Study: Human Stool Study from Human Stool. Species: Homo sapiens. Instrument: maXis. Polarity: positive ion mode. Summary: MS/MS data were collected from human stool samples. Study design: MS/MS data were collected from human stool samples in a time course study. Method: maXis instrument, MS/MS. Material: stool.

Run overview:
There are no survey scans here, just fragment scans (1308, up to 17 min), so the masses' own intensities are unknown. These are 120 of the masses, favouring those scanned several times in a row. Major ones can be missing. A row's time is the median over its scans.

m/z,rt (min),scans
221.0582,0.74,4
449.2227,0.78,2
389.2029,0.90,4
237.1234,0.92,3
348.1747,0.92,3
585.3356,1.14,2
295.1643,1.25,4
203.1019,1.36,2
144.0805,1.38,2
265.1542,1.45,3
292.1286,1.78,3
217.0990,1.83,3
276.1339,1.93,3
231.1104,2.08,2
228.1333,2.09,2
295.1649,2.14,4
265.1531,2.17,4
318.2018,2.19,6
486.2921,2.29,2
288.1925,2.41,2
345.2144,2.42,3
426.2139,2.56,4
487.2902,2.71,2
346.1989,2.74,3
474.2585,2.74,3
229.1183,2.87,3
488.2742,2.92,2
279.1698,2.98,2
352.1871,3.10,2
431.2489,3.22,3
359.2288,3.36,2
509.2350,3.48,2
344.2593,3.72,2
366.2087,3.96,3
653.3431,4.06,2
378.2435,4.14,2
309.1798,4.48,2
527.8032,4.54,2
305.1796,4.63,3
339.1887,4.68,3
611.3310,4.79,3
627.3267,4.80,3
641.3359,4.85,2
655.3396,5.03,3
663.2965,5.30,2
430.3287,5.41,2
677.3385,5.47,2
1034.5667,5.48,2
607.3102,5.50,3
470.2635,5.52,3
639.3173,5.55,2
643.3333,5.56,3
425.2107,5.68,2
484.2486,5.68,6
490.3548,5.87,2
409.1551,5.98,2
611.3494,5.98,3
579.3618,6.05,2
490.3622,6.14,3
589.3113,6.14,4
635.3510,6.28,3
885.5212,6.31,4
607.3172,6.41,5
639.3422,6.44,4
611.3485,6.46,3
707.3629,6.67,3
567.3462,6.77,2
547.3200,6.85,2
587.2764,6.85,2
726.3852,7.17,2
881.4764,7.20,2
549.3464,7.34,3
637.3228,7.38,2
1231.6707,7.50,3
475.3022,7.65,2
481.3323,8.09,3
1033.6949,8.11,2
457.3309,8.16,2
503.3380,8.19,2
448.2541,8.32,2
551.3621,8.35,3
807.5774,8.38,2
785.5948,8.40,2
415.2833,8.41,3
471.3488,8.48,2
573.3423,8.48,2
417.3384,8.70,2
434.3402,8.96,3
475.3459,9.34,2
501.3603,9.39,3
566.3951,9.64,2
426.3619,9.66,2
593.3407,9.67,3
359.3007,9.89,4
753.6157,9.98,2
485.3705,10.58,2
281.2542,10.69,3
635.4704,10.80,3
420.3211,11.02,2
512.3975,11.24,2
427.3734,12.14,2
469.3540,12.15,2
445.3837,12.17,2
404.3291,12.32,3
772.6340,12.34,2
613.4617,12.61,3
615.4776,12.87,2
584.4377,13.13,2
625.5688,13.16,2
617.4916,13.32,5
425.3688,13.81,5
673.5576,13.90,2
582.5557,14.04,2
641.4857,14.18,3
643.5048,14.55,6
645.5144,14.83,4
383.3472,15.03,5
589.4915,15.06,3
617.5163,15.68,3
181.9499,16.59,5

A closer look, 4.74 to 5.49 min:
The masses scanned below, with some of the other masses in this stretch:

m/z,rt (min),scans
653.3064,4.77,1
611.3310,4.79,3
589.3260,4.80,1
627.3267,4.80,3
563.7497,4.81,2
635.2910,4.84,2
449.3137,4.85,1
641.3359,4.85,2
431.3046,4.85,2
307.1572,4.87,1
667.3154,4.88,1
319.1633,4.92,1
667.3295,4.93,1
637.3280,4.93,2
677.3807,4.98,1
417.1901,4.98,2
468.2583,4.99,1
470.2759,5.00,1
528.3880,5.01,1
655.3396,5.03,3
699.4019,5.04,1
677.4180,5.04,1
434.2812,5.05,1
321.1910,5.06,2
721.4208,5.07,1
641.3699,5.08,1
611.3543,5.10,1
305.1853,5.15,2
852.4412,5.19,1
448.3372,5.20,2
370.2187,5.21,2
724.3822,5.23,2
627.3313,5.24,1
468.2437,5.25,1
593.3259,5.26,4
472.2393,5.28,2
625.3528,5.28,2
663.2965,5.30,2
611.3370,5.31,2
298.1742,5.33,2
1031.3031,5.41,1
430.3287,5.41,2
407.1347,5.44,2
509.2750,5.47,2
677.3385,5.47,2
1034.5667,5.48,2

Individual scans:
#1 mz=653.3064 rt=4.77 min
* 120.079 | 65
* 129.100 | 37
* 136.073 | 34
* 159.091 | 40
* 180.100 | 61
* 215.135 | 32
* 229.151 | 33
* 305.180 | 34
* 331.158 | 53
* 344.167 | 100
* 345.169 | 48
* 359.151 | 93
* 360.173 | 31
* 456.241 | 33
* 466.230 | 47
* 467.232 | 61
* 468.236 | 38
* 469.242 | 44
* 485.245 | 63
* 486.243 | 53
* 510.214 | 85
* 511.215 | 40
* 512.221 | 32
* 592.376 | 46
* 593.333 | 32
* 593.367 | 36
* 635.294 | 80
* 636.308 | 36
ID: Mass differences fit H2O to 635.294. Tentative formulas, best first: C35H45N2O10+ 0.17.

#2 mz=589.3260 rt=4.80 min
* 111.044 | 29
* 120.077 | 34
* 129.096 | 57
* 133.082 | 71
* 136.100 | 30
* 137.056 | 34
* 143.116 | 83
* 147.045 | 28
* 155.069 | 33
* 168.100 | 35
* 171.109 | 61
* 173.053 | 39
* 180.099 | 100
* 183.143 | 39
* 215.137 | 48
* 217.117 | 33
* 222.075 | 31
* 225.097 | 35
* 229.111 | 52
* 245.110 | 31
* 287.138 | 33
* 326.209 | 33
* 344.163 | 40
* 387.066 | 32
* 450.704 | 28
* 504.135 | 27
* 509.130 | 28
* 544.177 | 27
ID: No annotation.

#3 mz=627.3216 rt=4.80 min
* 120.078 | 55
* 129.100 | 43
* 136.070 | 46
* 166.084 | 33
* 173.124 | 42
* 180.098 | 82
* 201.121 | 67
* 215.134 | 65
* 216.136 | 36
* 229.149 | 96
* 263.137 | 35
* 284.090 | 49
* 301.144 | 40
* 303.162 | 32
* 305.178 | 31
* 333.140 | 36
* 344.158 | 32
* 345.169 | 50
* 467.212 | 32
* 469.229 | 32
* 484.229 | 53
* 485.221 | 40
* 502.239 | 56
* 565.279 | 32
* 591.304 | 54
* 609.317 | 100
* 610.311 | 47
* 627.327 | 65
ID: Mass differences fit H2O to 609.317, 2 H2O to 591.304.

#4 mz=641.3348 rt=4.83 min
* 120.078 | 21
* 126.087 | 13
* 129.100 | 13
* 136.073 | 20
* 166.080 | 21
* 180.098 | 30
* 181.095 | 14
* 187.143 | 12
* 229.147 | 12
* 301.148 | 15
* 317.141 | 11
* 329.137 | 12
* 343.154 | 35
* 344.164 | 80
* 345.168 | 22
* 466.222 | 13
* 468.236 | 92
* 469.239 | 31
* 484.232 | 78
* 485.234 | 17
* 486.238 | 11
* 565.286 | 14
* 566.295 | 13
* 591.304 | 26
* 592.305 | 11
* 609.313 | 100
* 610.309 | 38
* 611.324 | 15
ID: Mass differences fit CH2O to 611.324, CH4O to 609.313.

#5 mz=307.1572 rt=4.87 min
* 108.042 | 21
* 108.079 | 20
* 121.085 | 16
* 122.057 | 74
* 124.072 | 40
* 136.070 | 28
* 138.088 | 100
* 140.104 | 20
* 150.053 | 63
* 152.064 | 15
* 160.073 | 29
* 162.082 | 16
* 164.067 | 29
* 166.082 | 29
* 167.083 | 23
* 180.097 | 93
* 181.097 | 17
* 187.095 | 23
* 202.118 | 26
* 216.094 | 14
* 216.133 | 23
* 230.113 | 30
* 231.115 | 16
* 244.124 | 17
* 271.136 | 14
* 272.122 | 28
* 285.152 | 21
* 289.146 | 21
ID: Mass differences fit H2O to 289.146, H2O + NH3 to 272.122, 2 H2O to 271.136, C3H9NO2 to 216.094. Small ions: 121.085 C5H13O3+.

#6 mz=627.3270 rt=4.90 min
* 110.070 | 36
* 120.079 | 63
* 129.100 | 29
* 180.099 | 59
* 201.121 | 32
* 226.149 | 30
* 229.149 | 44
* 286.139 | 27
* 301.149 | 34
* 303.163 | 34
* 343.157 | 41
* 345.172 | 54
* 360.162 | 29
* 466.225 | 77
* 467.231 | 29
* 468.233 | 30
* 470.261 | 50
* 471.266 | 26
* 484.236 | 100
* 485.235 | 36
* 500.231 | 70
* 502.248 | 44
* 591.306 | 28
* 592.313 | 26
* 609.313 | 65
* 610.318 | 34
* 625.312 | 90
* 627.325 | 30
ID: Mass differences fit H2O to 609.313, 2 H2O to 591.306.

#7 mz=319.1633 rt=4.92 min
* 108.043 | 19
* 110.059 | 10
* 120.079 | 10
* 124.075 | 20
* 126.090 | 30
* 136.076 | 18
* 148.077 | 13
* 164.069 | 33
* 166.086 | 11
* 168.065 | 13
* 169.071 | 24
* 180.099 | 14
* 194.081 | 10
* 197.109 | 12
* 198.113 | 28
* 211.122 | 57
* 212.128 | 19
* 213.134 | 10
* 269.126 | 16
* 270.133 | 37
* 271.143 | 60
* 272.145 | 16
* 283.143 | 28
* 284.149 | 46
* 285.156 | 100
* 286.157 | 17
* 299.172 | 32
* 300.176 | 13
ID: Tentative composition C17H23N2O4+. This scan alone may not settle the call.
Peak assignments: 108.043 C6H6NO+; 110.059 C6H8NO+; 124.075 C7H10NO+; 126.090 C7H12NO+; 136.076 C8H10NO+; 148.077 C9H10NO+; 164.069 C9H10NO2+; 166.086 C9H12NO2+; 168.065 C8H10NO3+; 194.081 C10H12NO3+; 197.109 C13H13N2+; 198.113 C10H16NO3+; 211.122 C14H15N2+; 269.126 C16H17N2O2+; 271.143 C16H19N2O2+; 283.143 C17H19N2O2+

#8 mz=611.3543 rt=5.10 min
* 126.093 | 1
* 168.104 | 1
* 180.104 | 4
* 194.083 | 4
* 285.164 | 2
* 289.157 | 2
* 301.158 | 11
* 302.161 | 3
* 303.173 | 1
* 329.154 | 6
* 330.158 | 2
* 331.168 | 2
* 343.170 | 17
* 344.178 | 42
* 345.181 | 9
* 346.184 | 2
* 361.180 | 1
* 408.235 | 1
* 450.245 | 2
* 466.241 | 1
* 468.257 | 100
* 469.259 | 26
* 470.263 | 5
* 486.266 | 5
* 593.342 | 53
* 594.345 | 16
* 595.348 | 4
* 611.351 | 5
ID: Mass differences fit H2O to 593.342. Tentative formulas, best first: C31H51N2O10+ 0.29.

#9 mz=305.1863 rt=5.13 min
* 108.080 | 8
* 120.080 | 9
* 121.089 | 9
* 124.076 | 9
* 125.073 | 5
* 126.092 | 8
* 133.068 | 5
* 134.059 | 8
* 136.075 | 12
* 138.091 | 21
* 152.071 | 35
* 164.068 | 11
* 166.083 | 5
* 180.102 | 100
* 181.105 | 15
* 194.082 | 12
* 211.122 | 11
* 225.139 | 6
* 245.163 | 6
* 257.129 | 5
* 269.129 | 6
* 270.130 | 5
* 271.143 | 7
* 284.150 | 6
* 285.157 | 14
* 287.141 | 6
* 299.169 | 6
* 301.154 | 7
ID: Tentative composition C22H25O+. Possibly formed in the source. Much of the strong signal is not assigned to this ion.

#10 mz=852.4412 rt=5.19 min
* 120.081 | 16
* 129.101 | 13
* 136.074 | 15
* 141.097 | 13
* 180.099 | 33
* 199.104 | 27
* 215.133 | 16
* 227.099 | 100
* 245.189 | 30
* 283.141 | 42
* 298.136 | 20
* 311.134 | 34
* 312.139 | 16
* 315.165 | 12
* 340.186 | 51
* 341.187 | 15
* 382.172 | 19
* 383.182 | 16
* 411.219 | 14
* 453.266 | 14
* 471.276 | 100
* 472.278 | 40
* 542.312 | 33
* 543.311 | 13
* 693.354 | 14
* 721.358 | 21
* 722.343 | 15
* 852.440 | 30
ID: Tentative composition C43H62N7O11+.
Peak assignments: 129.101 C6H13N2O+; 199.104 C4H15N4O5+; 227.099 C5H15N4O6+; 245.189 C17H25O+

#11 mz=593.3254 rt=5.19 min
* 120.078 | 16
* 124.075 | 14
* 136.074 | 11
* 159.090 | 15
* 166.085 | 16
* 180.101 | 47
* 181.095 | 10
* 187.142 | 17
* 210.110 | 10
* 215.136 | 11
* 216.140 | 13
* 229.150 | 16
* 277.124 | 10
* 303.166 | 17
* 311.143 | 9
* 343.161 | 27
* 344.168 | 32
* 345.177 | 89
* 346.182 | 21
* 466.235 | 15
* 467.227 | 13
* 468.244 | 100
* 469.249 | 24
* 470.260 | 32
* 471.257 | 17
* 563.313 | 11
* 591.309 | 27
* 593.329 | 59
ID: Likely formula C33H44N4O6 ([M+H]+, ion C33H45N4O6+). Likely class: Tetrapyrroles and derivatives. This scan alone may not settle the call.
Peak assignments: 124.075 C7H10NO+; 216.140 C14H18NO+; 277.124 C19H17O2+; 303.166 C12H23N4O5+; 311.143 C23H19O+; 343.161 C14H23N4O6+; 345.177 C14H25N4O6+; 468.244 C27H34NO6+; 470.260 C26H36N3O5+; 593.329 C33H45N4O6+ (precursor)
Chance of each structure for C33H44N4O6 [M+H]+: 10% CCC1=C(C)C(=O)NC1CC1=NC(=Cc2[nH]c(CC3NC(=O)C(CC)C3C)c(C)c2CCC(=O)O)C(CCC(=O)O)=C1C (in silico); 3% CCC=C(C)C(Cc1[nH]c(C=C2N=C(CC3NC(=O)C(C)=C3CC)C(C)=C2CCC(=O)O)c(CCC(=O)O)c1C)NC=O; 87% not listed

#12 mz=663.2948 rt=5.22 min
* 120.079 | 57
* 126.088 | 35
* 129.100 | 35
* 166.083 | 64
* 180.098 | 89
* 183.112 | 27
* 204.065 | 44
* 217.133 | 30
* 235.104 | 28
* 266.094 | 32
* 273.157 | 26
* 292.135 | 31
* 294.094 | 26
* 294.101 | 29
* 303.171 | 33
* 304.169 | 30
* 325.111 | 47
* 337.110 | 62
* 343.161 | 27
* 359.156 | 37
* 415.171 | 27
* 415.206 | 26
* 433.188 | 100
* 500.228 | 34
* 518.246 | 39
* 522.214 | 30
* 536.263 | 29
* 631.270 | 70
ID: Tentative composition C35H43N4O9+. This scan alone may not settle the call.
Peak assignments: 166.083 C4H12N3O4+; 180.098 C5H14N3O4+; 183.112 C9H15N2O2+; 204.065 C11H10NO3+; 217.133 C13H17N2O+; 235.104 C7H15N4O5+; 292.135 C19H18NO2+; 294.101 C20H12N3+; 522.214 C29H32NO8+
Chance of each structure for C35H42N4O9 [M+H]+: 14% COC(=O)C1C(=O)c2c([nH]c(Cc3[nH]c(C=O)c(C)c3CCO)c2C)C1c1[nH]c(CC2NC(=O)C(CCO)=C2C)c(C)c1CCC(=O)O (in silico); 86% not listed

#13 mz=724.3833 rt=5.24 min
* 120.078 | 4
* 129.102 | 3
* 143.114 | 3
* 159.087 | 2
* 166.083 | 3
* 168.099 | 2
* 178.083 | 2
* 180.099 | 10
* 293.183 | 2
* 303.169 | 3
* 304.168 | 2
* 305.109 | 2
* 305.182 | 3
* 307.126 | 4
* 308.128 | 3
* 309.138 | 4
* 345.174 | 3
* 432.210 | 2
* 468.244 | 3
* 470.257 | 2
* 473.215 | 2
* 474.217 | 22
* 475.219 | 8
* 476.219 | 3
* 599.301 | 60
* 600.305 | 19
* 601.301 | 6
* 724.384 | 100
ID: Tentative formulas, best first: C44H54NO8+ 0.09.

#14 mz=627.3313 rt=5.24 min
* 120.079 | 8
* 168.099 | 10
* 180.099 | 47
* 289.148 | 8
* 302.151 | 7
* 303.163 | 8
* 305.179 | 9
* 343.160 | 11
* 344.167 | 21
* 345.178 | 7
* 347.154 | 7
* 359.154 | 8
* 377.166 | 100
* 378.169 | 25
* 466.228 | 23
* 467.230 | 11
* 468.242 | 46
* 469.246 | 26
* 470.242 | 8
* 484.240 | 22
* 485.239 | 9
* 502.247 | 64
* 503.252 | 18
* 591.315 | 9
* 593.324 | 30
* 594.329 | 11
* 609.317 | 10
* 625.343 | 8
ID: Tentative composition C33H47N4O8+. This scan alone may not settle the call.
Peak assignments: 168.099 C4H14N3O4+; 180.099 C5H14N3O4+; 289.148 C11H21N4O5+; 359.154 C14H23N4O7+; 468.242 C27H34NO6+; 484.240 C26H34N3O6+; 502.247 C27H36NO8+; 591.315 C33H43N4O6+

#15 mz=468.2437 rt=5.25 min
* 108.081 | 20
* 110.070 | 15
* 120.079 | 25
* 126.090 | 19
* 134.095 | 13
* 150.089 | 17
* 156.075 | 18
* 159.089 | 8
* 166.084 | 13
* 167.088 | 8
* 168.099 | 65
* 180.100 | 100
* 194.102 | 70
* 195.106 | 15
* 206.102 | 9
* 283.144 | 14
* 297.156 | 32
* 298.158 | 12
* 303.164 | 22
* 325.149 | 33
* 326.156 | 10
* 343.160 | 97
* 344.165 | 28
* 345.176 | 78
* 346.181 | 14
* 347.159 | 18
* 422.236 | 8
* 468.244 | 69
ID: Not annotated.

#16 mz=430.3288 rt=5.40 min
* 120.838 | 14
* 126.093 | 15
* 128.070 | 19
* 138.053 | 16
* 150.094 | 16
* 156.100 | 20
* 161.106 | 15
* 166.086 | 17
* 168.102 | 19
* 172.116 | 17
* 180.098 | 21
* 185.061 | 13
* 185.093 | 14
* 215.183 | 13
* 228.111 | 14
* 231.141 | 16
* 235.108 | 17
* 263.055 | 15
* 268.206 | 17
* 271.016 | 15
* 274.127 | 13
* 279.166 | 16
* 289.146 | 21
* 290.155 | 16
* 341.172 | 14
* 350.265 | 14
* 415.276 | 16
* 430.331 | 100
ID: Tentative composition C27H44NO3+. This scan alone may not settle the call. Much of the strong signal is not assigned to this ion.

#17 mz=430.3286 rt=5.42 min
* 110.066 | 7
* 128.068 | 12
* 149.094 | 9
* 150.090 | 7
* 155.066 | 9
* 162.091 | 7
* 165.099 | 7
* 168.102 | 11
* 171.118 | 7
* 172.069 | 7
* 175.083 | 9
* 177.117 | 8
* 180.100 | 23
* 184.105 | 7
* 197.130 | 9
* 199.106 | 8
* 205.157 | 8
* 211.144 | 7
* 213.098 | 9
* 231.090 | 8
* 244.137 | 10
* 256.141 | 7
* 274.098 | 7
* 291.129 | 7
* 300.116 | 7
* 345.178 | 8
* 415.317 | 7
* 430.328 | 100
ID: Tentative composition C27H44NO3+. This scan alone may not settle the call.

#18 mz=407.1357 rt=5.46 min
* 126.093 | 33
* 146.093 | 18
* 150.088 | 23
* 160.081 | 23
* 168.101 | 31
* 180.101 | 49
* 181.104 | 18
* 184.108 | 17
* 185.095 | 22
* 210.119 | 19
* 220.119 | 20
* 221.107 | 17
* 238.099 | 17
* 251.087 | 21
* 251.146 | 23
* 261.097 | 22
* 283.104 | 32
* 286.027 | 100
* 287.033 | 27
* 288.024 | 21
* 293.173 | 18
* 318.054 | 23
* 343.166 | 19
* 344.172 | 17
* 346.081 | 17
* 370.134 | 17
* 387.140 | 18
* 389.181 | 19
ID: Tentative composition C20H24ClN2O5+.
Peak assignments: 126.093 C7H12NO+; 168.101 C9H14NO2+; 180.101 C10H14NO2+; 185.095 C13H13O+; 220.119 C9H18NO5+; 238.099 C13H17ClNO+; 251.146 C18H19O+; 261.097 C11H18ClN2O3+; 318.054 C16H13ClNO4+; 343.166 C19H23N2O4+; 346.081 C18H17ClNO4+

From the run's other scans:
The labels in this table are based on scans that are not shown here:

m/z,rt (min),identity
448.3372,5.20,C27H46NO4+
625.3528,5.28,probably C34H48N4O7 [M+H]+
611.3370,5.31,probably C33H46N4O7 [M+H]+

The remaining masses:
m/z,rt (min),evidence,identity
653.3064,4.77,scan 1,not assigned
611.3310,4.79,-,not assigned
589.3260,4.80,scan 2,not assigned
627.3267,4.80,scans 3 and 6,not assigned
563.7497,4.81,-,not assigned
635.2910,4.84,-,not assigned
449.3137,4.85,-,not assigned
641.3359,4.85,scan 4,not assigned
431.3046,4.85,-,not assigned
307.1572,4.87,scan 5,not assigned
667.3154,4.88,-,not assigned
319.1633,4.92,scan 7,tentatively C17H23N2O4+
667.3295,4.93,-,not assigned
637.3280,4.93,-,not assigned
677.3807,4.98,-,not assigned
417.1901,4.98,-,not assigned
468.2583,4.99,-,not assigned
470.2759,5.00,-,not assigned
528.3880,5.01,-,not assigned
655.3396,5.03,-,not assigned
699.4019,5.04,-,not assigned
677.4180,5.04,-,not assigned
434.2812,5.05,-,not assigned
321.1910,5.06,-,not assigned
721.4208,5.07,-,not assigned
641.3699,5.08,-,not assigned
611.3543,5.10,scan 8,not assigned
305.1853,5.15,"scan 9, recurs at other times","tentatively C22H25O+ (the spectrum may be mixed) (perhaps background, or a peak's tail)"
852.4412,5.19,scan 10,tentatively C43H62N7O11+
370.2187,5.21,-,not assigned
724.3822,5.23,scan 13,not assigned
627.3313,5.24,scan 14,tentatively C33H47N4O8+
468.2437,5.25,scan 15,not assigned
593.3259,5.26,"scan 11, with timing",probably [M+H-H2O]+ of the molecule that gives 611.3370 (C33H46N4O7)
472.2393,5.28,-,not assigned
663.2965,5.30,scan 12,tentatively C35H43N4O9+
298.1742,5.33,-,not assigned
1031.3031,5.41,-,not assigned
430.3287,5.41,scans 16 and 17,tentatively C27H44NO3+ (the spectrum may be mixed)
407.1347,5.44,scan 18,tentatively C20H24ClN2O5+
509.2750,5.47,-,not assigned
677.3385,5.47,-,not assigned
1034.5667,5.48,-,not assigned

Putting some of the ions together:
- At 5.31 min, 2 masses probably come from one molecule, C33H46N4O7: 611.3370 [M+H]+ and 593.3259 [M+H-H2O]+.